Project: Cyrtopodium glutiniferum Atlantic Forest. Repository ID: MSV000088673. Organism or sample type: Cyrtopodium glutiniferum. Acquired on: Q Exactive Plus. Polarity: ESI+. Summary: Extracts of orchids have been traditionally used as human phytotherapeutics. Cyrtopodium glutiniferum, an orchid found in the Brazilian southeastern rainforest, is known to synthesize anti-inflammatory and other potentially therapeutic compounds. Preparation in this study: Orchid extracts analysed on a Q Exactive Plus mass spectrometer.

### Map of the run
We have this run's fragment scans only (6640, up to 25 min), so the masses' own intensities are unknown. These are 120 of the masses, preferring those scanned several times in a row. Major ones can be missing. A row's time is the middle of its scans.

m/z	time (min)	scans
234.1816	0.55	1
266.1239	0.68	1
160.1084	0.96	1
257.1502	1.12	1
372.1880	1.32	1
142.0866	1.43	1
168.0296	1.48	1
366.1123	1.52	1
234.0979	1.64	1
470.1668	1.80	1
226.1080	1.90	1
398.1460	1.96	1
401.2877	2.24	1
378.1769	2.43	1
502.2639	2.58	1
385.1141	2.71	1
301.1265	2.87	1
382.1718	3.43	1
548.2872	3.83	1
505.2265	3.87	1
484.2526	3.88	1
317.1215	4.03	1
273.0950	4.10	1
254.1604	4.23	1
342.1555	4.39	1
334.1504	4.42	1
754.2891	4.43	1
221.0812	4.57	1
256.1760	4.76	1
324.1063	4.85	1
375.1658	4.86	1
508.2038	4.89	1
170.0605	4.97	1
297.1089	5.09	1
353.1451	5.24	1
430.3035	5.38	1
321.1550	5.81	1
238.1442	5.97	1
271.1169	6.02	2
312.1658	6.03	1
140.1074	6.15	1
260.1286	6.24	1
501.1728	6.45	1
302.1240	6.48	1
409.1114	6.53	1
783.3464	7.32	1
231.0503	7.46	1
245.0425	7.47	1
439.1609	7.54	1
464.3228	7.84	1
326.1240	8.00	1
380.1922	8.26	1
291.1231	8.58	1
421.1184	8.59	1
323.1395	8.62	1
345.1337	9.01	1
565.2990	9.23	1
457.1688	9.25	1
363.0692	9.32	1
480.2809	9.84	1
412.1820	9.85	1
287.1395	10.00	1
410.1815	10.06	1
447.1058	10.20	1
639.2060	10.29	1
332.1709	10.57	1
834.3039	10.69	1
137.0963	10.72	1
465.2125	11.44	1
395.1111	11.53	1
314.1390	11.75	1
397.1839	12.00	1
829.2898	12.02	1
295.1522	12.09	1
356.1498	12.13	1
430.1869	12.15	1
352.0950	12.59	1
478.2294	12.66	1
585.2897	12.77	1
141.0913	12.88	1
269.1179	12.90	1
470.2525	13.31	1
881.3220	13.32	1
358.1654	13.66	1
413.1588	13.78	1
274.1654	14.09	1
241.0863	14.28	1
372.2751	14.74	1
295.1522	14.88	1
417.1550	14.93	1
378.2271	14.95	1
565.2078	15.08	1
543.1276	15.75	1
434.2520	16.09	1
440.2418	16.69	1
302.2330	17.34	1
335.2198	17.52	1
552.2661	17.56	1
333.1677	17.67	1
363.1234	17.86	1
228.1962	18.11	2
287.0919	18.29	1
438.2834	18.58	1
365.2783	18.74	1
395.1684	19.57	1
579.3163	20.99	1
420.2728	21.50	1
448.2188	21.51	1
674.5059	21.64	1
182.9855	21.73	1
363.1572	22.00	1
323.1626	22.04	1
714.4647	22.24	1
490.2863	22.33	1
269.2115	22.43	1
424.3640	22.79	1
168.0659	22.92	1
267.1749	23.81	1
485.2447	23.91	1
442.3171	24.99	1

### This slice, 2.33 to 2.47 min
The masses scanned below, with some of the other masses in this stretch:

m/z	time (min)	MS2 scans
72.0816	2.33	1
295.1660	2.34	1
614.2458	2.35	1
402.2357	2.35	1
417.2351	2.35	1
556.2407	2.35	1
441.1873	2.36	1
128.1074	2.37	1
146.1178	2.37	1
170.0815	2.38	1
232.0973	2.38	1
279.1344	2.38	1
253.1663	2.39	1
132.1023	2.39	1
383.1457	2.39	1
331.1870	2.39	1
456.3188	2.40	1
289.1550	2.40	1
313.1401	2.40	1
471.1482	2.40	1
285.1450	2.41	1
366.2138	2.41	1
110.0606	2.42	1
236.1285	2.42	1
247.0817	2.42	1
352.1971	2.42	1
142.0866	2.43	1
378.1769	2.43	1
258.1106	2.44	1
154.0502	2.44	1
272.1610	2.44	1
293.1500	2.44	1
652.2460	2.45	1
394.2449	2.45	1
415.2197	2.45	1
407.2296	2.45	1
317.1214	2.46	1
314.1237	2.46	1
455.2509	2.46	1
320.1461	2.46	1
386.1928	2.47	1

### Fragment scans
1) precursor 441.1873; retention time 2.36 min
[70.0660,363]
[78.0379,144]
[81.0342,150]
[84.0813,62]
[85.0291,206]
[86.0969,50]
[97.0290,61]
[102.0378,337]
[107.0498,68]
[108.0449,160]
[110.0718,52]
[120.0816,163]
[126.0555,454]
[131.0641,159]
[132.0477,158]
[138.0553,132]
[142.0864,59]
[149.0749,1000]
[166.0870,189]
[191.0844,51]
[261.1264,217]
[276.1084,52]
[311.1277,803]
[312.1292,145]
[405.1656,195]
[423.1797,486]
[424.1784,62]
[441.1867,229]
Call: By mass alone: 138.0553 C7H8NO2+, 126.0555 C6H8NO2+, 120.0816 C8H10N+, 110.0718 C5H8N3+, 108.0449 C6H6NO+, 107.0498 C7H7O+, 97.0290 C5H5O2+, 85.0291 C4H5O2+, 84.0813 C5H10N+, 81.0342 C5H5O+. Possible markers: 120.0816 (phenylalanine immonium). No confident formula. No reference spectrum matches.

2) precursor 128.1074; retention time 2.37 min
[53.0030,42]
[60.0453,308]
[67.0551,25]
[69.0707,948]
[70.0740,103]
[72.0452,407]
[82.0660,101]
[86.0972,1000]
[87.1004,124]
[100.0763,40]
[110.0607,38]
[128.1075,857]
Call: Composition C7H14NO+; not identified further. (p = 1.00).
Fragment ions:
128.1075: precursor
100.0763: C5H10NO+ loss of C2H4
86.0972: C5H12N+ loss of C2H2O
82.0660: C5H8N+ loss of C2H6O
72.0452: C3H6NO+ loss of C4H8
69.0707: C5H9+ loss of C2H5NO
60.0453: C2H6NO+ loss of C5H8
53.0030: C3HO+

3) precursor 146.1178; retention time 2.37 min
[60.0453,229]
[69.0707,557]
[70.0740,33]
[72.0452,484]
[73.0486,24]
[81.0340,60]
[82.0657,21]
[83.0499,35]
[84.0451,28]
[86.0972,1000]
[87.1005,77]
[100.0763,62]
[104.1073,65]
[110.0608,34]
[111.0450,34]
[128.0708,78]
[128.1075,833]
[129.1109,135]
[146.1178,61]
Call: Composition C7H16NO2+; not identified further. (p = 1.00).
Fragment ions:
146.1178: precursor
128.1075: C7H14NO+ loss of H2O
104.1073: C5H14NO+ loss of C2H2O
100.0763: C5H10NO+ loss of C2H6O
86.0972: C5H12N+ loss of C2H4O2
72.0452: C3H6NO+ loss of C4H10O
69.0707: C5H9+ loss of C2H7NO2
60.0453: C2H6NO+ loss of C5H10O

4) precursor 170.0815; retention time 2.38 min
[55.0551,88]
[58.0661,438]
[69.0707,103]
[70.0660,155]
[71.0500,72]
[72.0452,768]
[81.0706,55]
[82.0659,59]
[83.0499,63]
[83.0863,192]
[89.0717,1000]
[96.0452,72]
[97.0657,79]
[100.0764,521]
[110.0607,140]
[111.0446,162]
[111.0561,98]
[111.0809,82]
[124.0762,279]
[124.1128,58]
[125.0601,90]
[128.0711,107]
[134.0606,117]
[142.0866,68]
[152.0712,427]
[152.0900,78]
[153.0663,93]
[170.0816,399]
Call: Composition C8H12NO3+; not identified further. (p = 0.98).
Fragment ions:
170.0816: precursor
152.0712: C8H10NO2+ loss of H2O
142.0866: C7H12NO2+ loss of CO
134.0606: C8H8NO+ loss of 2 H2O
128.0711: C6H10NO2+ loss of C2H2O
125.0601: C7H9O2+ loss of CH3NO
124.0762: C7H10NO+ loss of CH2O2
111.0809: C7H11O+ loss of CHNO2
111.0446: C6H7O2+ loss of C2H5NO
110.0607: C6H8NO+ loss of C2H4O2
100.0764: C5H10NO+ loss of C3H2O2
97.0657: C6H9O+ loss of C2H3NO2
96.0452: C5H6NO+ loss of C3H6O2
83.0863: C6H11+ loss of C2HNO3
83.0499: C5H7O+ loss of C3H5NO2
82.0659: C5H8N+ loss of C3H4O3
81.0706: C6H9+ loss of C2H3NO3
72.0452: C3H6NO+ loss of C5H6O2
71.0500: C4H7O+ loss of C4H5NO2
70.0660: C4H8N+
69.0707: C5H9+
58.0661: C3H8N+
55.0551: C4H7+

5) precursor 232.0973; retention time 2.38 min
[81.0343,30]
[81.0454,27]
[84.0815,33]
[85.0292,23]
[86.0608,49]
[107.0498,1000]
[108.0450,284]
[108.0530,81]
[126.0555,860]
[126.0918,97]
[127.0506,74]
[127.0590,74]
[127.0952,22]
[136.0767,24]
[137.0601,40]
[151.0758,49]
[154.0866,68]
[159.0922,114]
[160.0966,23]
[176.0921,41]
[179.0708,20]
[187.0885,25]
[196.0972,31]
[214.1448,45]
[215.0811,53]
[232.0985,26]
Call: Ion C13H14NO3+, likely [M+H]+ of C13H13NO3; structure open. (p = 0.82).
Fragment ions:
232.0985: precursor
151.0758: C9H11O2+ loss of C4H3NO
126.0555: C6H8NO2+
108.0450: C6H6NO+
107.0498: C7H7O+
86.0608: C4H8NO+

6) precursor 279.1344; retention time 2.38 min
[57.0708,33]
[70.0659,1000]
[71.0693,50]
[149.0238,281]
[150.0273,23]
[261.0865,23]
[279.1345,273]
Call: Ion C14H19N2O4+, likely [M+H]+ of C14H18N2O4; structure open. (p = 0.99).
Possible structures for C14H18N2O4 [M+H]+ (probability):
0.49 prolyltyrosine, O=C(O)C(Cc1ccc(O)cc1)NC(=O)C1CCCN1
0.03 O=CN(C1CCCN1)C(Cc1ccc(O)cc1)C(=O)O
0.48 other
Fragment ions:
279.1345: precursor
149.0238: C8H5O3+
70.0659: C4H8N+

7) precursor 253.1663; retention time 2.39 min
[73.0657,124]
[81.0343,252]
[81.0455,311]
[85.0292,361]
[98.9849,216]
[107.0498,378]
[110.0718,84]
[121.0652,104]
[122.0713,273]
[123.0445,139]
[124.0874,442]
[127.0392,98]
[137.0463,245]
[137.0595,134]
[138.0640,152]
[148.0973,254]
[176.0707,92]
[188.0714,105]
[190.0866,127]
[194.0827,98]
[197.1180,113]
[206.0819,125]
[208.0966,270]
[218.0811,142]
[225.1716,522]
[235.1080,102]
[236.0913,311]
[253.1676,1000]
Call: Neutral losses: CO to 225.1716. By mass alone: 137.0463 C5H5N4O+, 124.0874 C6H10N3+, 110.0718 C5H8N3+, 81.0455 C4H5N2+, 73.0657 C4H9O+. Possible markers: 110.0718 (histidine immonium). Candidate ion formulas, none certain: C12H21N4O2+ 0.38. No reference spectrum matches.

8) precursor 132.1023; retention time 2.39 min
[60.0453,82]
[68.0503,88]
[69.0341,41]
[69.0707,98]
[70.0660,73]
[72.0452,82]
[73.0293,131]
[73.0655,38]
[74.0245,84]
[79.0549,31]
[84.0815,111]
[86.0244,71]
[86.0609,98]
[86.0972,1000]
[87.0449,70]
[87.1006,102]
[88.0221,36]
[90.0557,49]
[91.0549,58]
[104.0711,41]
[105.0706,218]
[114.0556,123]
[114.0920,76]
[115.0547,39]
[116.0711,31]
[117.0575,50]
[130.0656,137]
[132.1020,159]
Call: Ion C6H14NO2+, likely [M+H]+ of C6H13NO2; structure open. (p = 0.82).
Fragment ions:
132.1020: precursor
114.0920: C6H12NO+ loss of H2O
104.0711: C4H10NO2+ loss of C2H4
90.0557: C3H8NO2+ loss of C3H6
87.0449: C4H7O2+ loss of C2H7N
86.0972: C5H12N+ loss of CH2O2
86.0609: C4H8NO+ loss of C2H6O
84.0815: C5H10N+ loss of CH4O2
74.0245: C2H4NO2+ loss of C4H10
73.0293: C3H5O2+ loss of C3H9N
72.0452: C3H6NO+ loss of C3H8O
70.0660: C4H8N+ loss of C2H6O2
69.0707: C5H9+ loss of CH5NO2
69.0341: C4H5O+
68.0503: C4H6N+
60.0453: C2H6NO+ loss of C4H8O

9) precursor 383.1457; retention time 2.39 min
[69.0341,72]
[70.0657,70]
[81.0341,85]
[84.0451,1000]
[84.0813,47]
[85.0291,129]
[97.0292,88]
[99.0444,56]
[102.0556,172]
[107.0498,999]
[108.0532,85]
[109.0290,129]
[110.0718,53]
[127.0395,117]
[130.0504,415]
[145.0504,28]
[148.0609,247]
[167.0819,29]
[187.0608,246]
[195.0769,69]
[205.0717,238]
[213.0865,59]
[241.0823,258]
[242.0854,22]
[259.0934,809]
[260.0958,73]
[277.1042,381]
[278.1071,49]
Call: Ion C17H23N2O8+, likely [M+H]+ of C17H22N2O8; structure open. (p = 0.94).
Fragment ions:
277.1042: C10H17N2O7+
259.0934: C10H15N2O6+
241.0823: C10H13N2O5+
205.0717: C8H13O6+
195.0769: C9H11N2O3+
187.0608: C8H11O5+
148.0609: C5H10NO4+
130.0504: C5H8NO3+
127.0395: C6H7O3+
109.0290: C6H5O2+
107.0498: C7H7O+
102.0556: C4H8NO2+
99.0444: C5H7O2+
97.0292: C5H5O2+
85.0291: C4H5O2+
84.0813: C5H10N+
84.0451: C4H6NO+
81.0341: C5H5O+
70.0657: C4H8N+
69.0341: C4H5O+

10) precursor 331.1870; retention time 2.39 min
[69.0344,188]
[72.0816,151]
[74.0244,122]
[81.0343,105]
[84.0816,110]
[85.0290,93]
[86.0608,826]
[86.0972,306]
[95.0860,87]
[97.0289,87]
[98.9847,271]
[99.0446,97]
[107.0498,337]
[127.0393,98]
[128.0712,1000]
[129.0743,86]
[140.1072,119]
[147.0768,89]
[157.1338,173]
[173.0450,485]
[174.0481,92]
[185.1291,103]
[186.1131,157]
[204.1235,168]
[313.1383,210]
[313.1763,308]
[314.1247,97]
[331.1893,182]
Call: Ion formula probably C15H27N2O6+. (p = 0.65).
Fragment ions:
331.1893: precursor
204.1235: C9H18NO4+
186.1131: C9H16NO3+
185.1291: C9H17N2O2+
173.0450: C7H9O5+
157.1338: C8H17N2O+
147.0768: C5H11N2O3+
140.1072: C8H14NO+
128.0712: C6H10NO2+
127.0393: C6H7O3+
107.0498: C7H7O+
99.0446: C5H7O2+
97.0289: C5H5O2+
95.0860: C7H11+
86.0972: C5H12N+
86.0608: C4H8NO+
85.0290: C4H5O2+
84.0816: C5H10N+
81.0343: C5H5O+
74.0244: C2H4NO2+
72.0816: C4H10N+
69.0344: C4H5O+

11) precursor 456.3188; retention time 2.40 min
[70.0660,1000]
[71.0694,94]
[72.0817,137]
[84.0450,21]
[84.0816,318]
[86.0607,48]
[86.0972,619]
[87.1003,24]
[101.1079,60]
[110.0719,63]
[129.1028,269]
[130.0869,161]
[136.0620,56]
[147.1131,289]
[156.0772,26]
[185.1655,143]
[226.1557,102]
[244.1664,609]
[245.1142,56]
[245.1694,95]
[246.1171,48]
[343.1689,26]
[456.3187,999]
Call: Composition C22H42N5O5+; not identified further. (p = 1.00).
Fragment ions:
456.3187: precursor
245.1142: C10H17N2O5+
244.1664: C11H22N3O3+
226.1557: C11H20N3O2+
185.1655: C10H21N2O+
147.1131: C6H15N2O2+
130.0869: C6H12NO2+
129.1028: C6H13N2O+
110.0719: C5H8N3+
101.1079: C5H13N2+
86.0972: C5H12N+
86.0607: C4H8NO+
84.0816: C5H10N+
72.0817: C4H10N+
70.0660: C4H8N+

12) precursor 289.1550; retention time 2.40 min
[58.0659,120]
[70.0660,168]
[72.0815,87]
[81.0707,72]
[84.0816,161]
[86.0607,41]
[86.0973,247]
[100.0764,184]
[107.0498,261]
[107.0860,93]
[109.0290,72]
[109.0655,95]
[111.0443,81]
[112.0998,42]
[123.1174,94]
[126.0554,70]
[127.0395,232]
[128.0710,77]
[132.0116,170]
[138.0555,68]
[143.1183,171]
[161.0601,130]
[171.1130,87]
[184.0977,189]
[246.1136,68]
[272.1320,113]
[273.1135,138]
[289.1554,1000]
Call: Ion formula probably C16H21N2O3+. (p = 0.65).
Fragment ions:
289.1554: precursor
246.1136: C14H16NO3+ loss of C2H5N
184.0977: C9H14NO3+
171.1130: C8H15N2O2+
161.0601: C10H9O2+
143.1183: C7H15N2O+
138.0555: C7H8NO2+
128.0710: C6H10NO2+
127.0395: C6H7O3+
126.0554: C6H8NO2+
123.1174: C9H15+
111.0443: C6H7O2+
109.0655: C7H9O+
109.0290: C6H5O2+
107.0860: C8H11+
107.0498: C7H7O+
100.0764: C5H10NO+
86.0973: C5H12N+
86.0607: C4H8NO+
84.0816: C5H10N+
81.0707: C6H9+
72.0815: C4H10N+
70.0660: C4H8N+
58.0659: C3H8N+

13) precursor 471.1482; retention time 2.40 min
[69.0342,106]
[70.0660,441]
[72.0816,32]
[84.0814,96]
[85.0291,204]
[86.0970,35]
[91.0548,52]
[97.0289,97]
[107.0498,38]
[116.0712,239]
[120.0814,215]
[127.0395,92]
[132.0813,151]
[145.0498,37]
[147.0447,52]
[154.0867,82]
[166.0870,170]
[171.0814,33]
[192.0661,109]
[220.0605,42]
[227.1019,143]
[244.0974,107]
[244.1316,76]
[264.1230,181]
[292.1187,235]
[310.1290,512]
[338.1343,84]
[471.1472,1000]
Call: By mass alone: 154.0867 C8H12NO2+, 132.0813 C9H10N+, 127.0395 C6H7O3+, 120.0814 C8H10N+, 116.0712 C5H10NO2+, 107.0498 C7H7O+, 97.0289 C5H5O2+, 91.0548 C7H7+, 86.0970 C5H12N+, 85.0291 C4H5O2+, 84.0814 C5H10N+, 72.0816 C4H10N+, 70.0660 C4H8N+, 69.0342 C4H5O+. Possible markers: 120.0814 (phenylalanine immonium), 84.0814 (lysine or pipecolate immonium), 70.0660 (proline immonium). No confident formula. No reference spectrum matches.

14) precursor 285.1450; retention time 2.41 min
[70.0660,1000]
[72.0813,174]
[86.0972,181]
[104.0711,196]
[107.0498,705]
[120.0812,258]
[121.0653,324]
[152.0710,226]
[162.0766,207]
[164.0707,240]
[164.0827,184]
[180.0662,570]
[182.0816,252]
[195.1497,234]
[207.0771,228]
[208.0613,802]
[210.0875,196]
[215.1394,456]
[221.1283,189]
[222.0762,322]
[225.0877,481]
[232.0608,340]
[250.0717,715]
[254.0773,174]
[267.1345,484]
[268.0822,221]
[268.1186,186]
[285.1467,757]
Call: Composition C13H21N2O5+; not identified further. (p = 0.98).
Fragment ions:
285.1467: precursor
268.1186: C13H18NO5+ loss of NH3
267.1345: C13H19N2O4+ loss of H2O
225.0877: C10H13N2O4+ loss of C3H8O
215.1394: C10H19N2O3+ loss of C3H2O2
208.0613: C10H10NO4+
207.0771: C10H11N2O3+
195.1497: C11H19N2O+ loss of C2H2O4
182.0816: C9H12NO3+
180.0662: C9H10NO3+
164.0707: C9H10NO2+
162.0766: C6H12NO4+
152.0710: C8H10NO2+
121.0653: C8H9O+
120.0812: C8H10N+
107.0498: C7H7O+
104.0711: C4H10NO2+
86.0972: C5H12N+
72.0813: C4H10N+
70.0660: C4H8N+

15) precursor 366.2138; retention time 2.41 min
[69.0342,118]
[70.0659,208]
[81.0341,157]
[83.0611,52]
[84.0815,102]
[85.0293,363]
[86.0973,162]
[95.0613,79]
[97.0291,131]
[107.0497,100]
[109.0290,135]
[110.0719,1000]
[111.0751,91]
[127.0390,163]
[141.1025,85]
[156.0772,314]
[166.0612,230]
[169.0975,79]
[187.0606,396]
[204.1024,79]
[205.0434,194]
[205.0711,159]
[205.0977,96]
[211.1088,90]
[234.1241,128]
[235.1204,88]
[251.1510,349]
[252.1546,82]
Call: By mass alone: 169.0975 C8H13N2O2+, 156.0772 C6H10N3O2+, 141.1025 C7H13N2O+, 110.0719 C5H8N3+, 109.0290 C6H5O2+, 107.0497 C7H7O+, 97.0291 C5H5O2+, 95.0613 C5H7N2+, 86.0973 C5H12N+, 85.0293 C4H5O2+, 84.0815 C5H10N+, 83.0611 C4H7N2+, 81.0341 C5H5O+, 70.0659 C4H8N+, 69.0342 C4H5O+. Possible markers: 110.0719 (histidine immonium), 86.0973 (leucine or isoleucine immonium), 70.0659 (proline immonium). No confident formula. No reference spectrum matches.

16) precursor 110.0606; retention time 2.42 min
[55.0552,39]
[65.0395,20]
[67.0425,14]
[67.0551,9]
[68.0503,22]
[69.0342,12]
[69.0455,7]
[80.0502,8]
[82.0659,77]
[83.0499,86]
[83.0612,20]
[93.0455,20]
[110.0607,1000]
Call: Composition C6H8NO+; not identified further. (p = 0.95).
Fragment ions:
110.0607: precursor
83.0499: C5H7O+ loss of HCN
82.0659: C5H8N+ loss of CO
80.0502: C5H6N+ loss of CH2O
69.0342: C4H5O+ loss of C2H3N
68.0503: C4H6N+ loss of C2H2O
67.0551: C5H7+ loss of HNCO
65.0395: C5H5+ loss of CH3NO
55.0552: C4H7+ loss of C2HNO

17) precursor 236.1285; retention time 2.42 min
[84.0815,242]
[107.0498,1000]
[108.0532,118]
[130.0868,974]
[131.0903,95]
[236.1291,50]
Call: Ion C13H18NO3+, likely [M+H]+ of C13H17NO3; structure open. (p = 0.88).
Fragment ions:
236.1291: precursor
130.0868: C6H12NO2+
107.0498: C7H7O+
84.0815: C5H10N+

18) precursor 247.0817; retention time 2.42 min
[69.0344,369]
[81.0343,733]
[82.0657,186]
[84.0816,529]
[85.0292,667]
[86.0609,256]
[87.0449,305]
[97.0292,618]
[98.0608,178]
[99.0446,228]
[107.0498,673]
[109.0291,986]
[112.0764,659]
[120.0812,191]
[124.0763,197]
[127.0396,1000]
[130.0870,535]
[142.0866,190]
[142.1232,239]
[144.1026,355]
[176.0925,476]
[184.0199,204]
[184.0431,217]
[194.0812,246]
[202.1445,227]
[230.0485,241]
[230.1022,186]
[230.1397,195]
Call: Neutral losses: C6H10O5 to 85.0292. By mass alone: 142.0866 C7H12NO2+, 127.0396 C6H7O3+, 124.0763 C7H10NO+, 120.0812 C8H10N+, 112.0764 C6H10NO+, 109.0291 C6H5O2+, 107.0498 C7H7O+, 99.0446 C5H7O2+, 98.0608 C5H8NO+, 97.0292 C5H5O2+, 87.0449 C4H7O2+, 86.0609 C4H8NO+, 85.0292 C4H5O2+, 84.0816 C5H10N+, 82.0657 C5H8N+, 81.0343 C5H5O+. Possible markers: 120.0812 (phenylalanine immonium), 84.0816 (lysine or pipecolate immonium). No confident formula. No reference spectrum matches.

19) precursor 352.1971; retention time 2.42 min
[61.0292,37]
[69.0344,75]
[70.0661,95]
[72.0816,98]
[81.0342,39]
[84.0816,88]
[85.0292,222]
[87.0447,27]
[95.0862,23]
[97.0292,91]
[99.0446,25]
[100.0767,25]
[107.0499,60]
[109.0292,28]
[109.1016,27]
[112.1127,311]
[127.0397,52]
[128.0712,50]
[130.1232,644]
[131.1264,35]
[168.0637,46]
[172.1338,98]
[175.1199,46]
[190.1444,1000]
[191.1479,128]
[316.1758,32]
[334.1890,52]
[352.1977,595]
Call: Composition C15H30NO8+; not identified further. (p = 0.98).
Fragment ions:
352.1977: precursor
190.1444: C9H20NO3+
172.1338: C9H18NO2+
130.1232: C7H16NO+
128.0712: C6H10NO2+
127.0397: C6H7O3+
112.1127: C7H14N+
107.0499: C7H7O+
97.0292: C5H5O2+
85.0292: C4H5O2+
84.0816: C5H10N+
72.0816: C4H10N+
70.0661: C4H8N+
69.0344: C4H5O+

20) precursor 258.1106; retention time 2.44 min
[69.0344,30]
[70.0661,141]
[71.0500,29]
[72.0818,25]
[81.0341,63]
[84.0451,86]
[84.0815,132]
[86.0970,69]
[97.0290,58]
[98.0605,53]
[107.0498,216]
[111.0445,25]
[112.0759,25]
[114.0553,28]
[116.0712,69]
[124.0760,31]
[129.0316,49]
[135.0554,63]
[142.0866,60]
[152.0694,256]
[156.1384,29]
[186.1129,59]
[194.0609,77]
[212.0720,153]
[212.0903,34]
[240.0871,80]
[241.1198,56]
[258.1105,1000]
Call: Comes out with scan 17, and together they fit one molecule, C13H17NO3, as [M+H]+ there and [M+Na]+ here. Tentatively O=C(O)C1(NCc2ccccc2O)CCCC1 or a related isomer (C13H17NO3, [M+Na]+). (p = 0.51).
Fragment ions:
258.1105: precursor
186.1129: C9H16NO3+ loss of C4HNa
152.0694: C6H11NNaO2+
142.0866: C7H12NO2+
129.0316: C7H6NaO+
124.0760: C7H10NO+
116.0712: C5H10NO2+
114.0553: C5H8NO2+
112.0759: C6H10NO+
111.0445: C6H7O2+
107.0498: C7H7O+
98.0605: C5H8NO+
97.0290: C5H5O2+
86.0970: C5H12N+
84.0815: C5H10N+
84.0451: C4H6NO+
81.0341: C5H5O+
72.0818: C4H10N+
71.0500: C4H7O+
70.0661: C4H8N+
69.0344: C4H5O+

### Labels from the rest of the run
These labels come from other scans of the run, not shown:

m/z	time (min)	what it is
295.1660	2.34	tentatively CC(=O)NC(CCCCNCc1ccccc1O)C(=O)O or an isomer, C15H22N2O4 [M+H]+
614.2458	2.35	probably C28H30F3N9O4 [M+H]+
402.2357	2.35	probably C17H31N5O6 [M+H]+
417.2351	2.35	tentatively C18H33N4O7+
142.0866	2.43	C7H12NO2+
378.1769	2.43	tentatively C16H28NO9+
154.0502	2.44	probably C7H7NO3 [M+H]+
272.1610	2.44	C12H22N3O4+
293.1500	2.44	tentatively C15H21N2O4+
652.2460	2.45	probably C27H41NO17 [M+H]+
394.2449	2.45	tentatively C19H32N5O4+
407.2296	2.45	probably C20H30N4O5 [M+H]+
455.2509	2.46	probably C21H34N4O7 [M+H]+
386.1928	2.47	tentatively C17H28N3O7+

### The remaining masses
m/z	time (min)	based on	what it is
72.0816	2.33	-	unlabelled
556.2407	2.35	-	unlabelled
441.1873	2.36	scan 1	unlabelled
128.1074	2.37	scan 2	C7H14NO+
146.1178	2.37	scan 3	C7H16NO2+
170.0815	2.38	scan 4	C8H12NO3+
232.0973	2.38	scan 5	probably C13H13NO3 [M+H]+
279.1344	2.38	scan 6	probably C14H18N2O4 [M+H]+
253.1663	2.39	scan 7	unlabelled
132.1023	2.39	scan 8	probably C6H13NO2 [M+H]+
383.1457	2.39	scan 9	probably C17H22N2O8 [M+H]+
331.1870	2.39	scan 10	tentatively C15H27N2O6+
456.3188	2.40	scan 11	C22H42N5O5+
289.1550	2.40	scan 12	tentatively C16H21N2O3+
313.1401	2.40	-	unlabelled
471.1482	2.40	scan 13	unlabelled
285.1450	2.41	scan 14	C13H21N2O5+
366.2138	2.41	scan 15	unlabelled
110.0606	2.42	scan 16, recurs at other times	C6H8NO+ (perhaps background, or a peak's tail)
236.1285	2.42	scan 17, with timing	probably [M+H]+ of the molecule that gives 258.1106 (tentatively O=C(O)C1(NCc2ccccc2O)CCCC1 or an isomer)
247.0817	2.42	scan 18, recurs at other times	unlabelled (perhaps background, or a peak's tail)
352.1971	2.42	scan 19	C15H30NO8+
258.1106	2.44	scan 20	tentatively O=C(O)C1(NCc2ccccc2O)CCCC1 or an isomer, C13H17NO3 [M+Na]+
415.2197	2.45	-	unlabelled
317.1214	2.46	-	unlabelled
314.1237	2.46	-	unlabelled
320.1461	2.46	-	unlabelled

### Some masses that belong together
- At 2.44 min, 2 masses probably come from one molecule, tentatively O=C(O)C1(NCc2ccccc2O)CCCC1 or an isomer (C13H17NO3): 258.1106 [M+Na]+ and 236.1285 [M+H]+.